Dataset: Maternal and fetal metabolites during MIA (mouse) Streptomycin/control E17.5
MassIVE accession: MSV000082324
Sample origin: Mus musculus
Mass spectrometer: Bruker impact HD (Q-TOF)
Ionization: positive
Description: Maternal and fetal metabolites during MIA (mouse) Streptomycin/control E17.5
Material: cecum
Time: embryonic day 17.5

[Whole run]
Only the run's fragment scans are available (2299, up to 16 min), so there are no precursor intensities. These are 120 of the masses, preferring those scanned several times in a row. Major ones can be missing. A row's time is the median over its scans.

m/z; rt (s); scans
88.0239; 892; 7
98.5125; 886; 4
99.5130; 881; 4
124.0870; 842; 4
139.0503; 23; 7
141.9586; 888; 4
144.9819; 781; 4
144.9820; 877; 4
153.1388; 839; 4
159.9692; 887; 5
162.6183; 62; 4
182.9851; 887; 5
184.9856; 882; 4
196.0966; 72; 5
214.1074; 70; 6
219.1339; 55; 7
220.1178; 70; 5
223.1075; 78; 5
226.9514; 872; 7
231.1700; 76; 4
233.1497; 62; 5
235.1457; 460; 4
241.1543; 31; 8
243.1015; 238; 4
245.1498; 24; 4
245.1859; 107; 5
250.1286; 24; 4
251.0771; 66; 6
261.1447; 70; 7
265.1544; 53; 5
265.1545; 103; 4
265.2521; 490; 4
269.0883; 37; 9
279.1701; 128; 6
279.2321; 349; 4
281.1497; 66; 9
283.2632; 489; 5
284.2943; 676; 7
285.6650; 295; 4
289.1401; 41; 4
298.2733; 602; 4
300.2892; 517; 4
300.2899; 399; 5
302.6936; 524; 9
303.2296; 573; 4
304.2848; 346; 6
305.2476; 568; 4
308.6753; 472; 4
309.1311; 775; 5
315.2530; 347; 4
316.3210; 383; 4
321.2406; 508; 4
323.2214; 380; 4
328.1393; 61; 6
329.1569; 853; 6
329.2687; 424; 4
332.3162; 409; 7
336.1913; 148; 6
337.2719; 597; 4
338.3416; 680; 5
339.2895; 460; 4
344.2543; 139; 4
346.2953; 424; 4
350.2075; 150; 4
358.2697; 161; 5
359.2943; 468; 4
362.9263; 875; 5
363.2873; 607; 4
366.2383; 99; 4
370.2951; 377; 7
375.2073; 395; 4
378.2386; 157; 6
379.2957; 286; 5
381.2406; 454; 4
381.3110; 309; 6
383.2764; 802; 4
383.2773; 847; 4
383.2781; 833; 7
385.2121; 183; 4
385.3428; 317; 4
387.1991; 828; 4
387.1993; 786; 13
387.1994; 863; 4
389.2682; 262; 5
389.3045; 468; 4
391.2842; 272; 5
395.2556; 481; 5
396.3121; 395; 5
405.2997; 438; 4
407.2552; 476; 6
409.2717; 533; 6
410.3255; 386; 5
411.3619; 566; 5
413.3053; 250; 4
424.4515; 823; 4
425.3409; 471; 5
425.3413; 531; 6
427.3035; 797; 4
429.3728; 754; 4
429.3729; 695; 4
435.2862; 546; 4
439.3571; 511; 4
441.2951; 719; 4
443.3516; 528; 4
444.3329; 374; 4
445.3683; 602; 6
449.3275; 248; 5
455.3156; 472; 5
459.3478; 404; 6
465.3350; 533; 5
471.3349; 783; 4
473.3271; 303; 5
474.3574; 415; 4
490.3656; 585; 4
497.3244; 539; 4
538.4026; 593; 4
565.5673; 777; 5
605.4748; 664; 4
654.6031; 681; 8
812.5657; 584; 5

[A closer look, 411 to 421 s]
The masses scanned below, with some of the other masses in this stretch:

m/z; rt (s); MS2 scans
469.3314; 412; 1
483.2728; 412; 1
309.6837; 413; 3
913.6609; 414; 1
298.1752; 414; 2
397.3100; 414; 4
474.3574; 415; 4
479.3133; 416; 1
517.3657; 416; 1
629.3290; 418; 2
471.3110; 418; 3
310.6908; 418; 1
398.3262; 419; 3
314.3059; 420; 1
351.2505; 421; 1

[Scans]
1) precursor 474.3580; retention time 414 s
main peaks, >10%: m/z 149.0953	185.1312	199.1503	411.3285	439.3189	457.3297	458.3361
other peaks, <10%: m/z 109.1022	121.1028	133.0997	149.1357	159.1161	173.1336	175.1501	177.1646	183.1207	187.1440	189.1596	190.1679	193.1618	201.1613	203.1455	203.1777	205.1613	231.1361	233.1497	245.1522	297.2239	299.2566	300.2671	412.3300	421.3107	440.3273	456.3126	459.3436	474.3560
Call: Ion C29H48NO4+, likely [M+NH4]+ of C29H44O4; structure open.
Fragment ions: 474.3560 = C29H48NO4+ precursor; 457.3297 = C29H45O4+ loss of NH3; 439.3189 = C29H43O3+ loss of H2O + NH3; 421.3107 = C29H41O2+ loss of 2 H2O + NH3; 411.3285 = C28H43O2+ loss of CH5NO2; 300.2671 = C21H34N+; 299.2566 = C18H35O3+; 245.1522 = C16H21O2+; 231.1361 = C15H19O2+; 185.1312 = C14H17+; 177.1646 = C13H21+; 173.1336 = C13H17+; 159.1161 = C12H15+; 149.0953 = C10H13O+; 109.1022 = C8H13+

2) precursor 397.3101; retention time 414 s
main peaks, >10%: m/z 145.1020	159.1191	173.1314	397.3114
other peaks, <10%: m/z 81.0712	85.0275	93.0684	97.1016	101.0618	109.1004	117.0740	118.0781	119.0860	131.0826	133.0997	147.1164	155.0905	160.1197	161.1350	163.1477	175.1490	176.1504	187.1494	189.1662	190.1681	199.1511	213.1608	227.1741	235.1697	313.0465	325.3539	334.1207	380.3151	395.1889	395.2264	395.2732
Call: The ion is C27H41O2+.

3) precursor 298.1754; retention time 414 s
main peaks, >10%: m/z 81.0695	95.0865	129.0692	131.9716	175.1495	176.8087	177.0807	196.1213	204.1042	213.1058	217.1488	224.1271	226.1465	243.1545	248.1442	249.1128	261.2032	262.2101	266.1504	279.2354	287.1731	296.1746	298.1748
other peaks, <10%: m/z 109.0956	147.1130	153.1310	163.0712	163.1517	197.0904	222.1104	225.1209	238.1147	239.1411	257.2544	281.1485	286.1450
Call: Neutral losses: NH3 to 281.1485, CH4O to 266.1504. Small ions: 95.0865 C7H11+.

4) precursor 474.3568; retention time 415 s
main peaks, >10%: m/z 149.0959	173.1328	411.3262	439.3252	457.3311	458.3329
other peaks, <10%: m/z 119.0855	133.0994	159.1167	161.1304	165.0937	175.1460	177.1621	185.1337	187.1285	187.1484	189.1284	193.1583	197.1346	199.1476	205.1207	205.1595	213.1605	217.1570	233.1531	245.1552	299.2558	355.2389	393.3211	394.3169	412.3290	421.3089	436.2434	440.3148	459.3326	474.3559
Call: Ion C29H48NO4+, likely [M+NH4]+ of C29H44O4; structure open.
Fragment ions: 474.3559 = C29H48NO4+ precursor; 457.3311 = C29H45O4+ loss of NH3; 440.3148 = C28H42NO3+; 421.3089 = C29H41O2+ loss of 2 H2O + NH3; 411.3262 = C28H43O2+ loss of CH5NO2; 299.2558 = C18H35O3+; 217.1570 = C15H21O+; 193.1583 = C13H21O+; 189.1284 = C13H17O+; 185.1337 = C14H17+; 173.1328 = C13H17+; 159.1167 = C12H15+; 149.0959 = C10H13O+

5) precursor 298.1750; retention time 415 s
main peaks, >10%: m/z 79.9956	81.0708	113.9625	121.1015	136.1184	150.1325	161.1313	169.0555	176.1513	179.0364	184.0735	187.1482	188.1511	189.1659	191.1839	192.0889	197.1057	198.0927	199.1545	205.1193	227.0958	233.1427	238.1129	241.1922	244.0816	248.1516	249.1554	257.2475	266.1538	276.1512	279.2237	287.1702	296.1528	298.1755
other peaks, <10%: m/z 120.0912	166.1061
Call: Small ions: 121.1015 C9H13+, 81.0708 C6H9+.

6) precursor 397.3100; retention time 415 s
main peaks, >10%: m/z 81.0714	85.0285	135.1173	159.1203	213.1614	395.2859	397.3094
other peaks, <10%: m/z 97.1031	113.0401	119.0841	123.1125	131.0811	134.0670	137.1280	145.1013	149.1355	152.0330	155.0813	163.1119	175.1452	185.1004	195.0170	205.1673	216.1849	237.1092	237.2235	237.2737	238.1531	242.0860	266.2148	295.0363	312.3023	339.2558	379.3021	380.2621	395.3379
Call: Tentative composition C27H41O2+.

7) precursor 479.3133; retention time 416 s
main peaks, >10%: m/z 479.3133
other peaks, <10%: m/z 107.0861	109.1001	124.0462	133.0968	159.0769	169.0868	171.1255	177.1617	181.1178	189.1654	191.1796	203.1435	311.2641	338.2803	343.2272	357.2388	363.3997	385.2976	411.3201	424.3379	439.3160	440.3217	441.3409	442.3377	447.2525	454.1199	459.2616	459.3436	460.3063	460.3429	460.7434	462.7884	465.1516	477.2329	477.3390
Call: Elutes with scan 1, and together they fit one molecule, C29H44O4, as [M+NH4]+ there and [M+Na]+ here. The ion is then C29H44NaO4+.

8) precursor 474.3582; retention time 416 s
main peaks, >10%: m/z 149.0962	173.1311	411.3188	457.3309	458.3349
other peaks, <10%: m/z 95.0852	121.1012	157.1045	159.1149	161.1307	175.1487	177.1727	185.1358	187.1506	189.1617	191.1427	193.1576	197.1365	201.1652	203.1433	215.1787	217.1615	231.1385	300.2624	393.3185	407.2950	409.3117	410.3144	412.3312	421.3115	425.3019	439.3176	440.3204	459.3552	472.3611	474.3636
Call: The ion is C29H48NO4+.
Fragment ions: 457.3309 = C29H45O4+ loss of NH3; 439.3176 = C29H43O3+ loss of H2O + NH3; 425.3019 = C28H41O3+; 421.3115 = C29H41O2+ loss of 2 H2O + NH3; 409.3117 = C28H41O2+; 407.2950 = C28H39O2+; 393.3185 = C28H41O+; 231.1385 = C15H19O2+; 215.1787 = C16H23+; 203.1433 = C14H19O+; 201.1652 = C15H21+; 193.1576 = C13H21O+; 191.1427 = C13H19O+; 175.1487 = C13H19+; 173.1311 = C13H17+; 149.0962 = C10H13O+; 121.1012 = C9H13+; 95.0852 = C7H11+

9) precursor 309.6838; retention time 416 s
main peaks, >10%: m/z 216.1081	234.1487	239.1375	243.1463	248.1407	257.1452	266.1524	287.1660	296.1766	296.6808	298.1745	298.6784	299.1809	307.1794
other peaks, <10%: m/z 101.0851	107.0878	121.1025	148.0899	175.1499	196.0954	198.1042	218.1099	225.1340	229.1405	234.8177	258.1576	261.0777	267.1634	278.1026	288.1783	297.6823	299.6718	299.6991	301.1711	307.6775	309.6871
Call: Unknown.

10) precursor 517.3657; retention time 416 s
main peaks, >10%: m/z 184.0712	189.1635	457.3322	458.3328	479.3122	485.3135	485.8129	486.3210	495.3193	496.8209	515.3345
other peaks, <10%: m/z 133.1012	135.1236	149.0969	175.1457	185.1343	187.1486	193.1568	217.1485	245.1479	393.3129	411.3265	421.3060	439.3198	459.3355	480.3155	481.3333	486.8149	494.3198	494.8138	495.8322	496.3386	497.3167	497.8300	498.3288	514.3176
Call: Neutral losses: CH5N to 486.3210. Small ions: 149.0969 C10H13O+, 133.1012 C10H13+.

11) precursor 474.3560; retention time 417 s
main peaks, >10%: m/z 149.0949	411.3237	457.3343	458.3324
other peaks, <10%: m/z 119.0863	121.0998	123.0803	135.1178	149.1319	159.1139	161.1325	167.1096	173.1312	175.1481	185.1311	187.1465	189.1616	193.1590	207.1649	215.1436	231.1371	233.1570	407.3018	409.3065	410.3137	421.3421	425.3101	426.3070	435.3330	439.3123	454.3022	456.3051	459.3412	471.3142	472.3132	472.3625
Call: Tentative composition C29H48NO4+.
Fragment ions: 457.3343 = C29H45O4+ loss of NH3; 411.3237 = C28H43O2+ loss of CH5NO2; 231.1371 = C15H19O2+; 215.1436 = C15H19O+; 193.1590 = C13H21O+; 185.1311 = C14H17+; 175.1481 = C13H19+; 173.1312 = C13H17+; 161.1325 = C12H17+; 149.1319 = C11H17+; 149.0949 = C10H13O+; 135.1178 = C10H15+; 123.0803 = C8H11O+; 119.0863 = C9H11+

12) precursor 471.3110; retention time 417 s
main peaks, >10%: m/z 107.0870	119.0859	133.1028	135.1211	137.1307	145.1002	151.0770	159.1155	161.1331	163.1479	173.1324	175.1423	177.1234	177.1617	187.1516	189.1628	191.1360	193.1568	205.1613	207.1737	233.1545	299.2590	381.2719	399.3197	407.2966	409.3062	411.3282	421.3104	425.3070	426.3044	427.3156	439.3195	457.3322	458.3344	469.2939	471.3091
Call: The ion is C29H43O5+.

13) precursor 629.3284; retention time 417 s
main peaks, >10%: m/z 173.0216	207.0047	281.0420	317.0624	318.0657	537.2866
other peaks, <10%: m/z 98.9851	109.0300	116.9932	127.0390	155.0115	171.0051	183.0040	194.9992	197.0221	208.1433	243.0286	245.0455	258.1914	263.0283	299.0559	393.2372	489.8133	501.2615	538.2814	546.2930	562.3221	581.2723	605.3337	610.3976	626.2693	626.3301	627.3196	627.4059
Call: Ranked ion formulas (unconfirmed): C28H54O13P+ 0.29.

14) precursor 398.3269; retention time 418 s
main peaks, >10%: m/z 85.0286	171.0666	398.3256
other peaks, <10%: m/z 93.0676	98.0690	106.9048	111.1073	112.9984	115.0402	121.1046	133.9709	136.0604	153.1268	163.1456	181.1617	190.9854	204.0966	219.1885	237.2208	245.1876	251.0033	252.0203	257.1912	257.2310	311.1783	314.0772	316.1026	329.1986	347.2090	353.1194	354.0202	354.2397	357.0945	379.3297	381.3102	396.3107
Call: Tentative composition C23H44NO4+.

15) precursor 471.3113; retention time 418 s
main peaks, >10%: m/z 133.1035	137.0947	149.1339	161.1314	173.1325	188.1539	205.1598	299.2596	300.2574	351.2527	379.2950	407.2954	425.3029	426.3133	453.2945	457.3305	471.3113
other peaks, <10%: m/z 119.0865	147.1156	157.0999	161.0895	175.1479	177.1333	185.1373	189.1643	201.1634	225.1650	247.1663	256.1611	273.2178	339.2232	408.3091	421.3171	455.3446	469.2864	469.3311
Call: The ion is C29H43O5+.
Fragment ions: 471.3113 = C29H43O5+ precursor; 425.3029 = C28H41O3+ loss of CH2O2; 407.2954 = C28H39O2+ loss of CH2O2 + H2O; 351.2527 = C21H35O4+; 299.2596 = C18H35O3+; 225.1650 = C17H21+; 205.1598 = C14H21O+; 201.1634 = C15H21+; 189.1643 = C14H21+; 175.1479 = C13H19+; 173.1325 = C13H17+; 161.1314 = C12H17+; 147.1156 = C11H15+; 119.0865 = C9H11+

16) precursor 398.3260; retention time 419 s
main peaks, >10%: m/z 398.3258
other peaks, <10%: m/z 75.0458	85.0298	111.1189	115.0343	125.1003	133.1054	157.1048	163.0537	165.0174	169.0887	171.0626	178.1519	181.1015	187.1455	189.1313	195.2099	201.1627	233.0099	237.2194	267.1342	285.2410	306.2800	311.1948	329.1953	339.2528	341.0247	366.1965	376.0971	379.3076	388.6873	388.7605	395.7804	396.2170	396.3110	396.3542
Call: Tentative composition C23H44NO4+.

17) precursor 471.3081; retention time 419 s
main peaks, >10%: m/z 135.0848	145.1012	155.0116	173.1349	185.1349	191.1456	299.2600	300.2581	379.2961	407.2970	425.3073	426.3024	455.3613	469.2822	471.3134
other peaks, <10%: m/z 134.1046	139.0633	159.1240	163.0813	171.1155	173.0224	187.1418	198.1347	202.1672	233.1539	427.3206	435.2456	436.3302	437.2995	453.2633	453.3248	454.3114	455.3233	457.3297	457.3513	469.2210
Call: The ion is C29H43O5+. This scan alone may not settle the call.
Fragment ions: 471.3134 = C29H43O5+ precursor; 427.3206 = C28H43O3+ loss of CO2; 425.3073 = C28H41O3+ loss of CH2O2; 407.2970 = C28H39O2+ loss of CH2O2 + H2O; 299.2600 = C18H35O3+; 233.1539 = C15H21O2+; 171.1155 = C13H15+; 145.1012 = C11H13+

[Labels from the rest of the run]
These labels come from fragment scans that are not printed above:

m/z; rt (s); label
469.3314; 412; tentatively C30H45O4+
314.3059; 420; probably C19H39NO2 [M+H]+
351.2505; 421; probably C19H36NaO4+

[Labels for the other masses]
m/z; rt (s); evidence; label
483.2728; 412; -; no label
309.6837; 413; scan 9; no label
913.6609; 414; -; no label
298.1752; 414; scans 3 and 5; no label
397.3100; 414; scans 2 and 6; probably C27H41O2+
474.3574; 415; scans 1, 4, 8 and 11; probably C29H44O4 [M+NH4]+
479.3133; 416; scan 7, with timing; probably [M+Na]+ of the molecule that gives 474.3574 (C29H44O4)
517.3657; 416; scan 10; no label
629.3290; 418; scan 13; no label
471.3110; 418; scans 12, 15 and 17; probably C29H43O5+
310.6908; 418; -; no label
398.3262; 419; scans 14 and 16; tentatively C23H44NO4+

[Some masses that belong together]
- At 415 s, 2 masses probably come from one molecule, C29H44O4: 474.3574 [M+NH4]+ and 479.3133 [M+Na]+.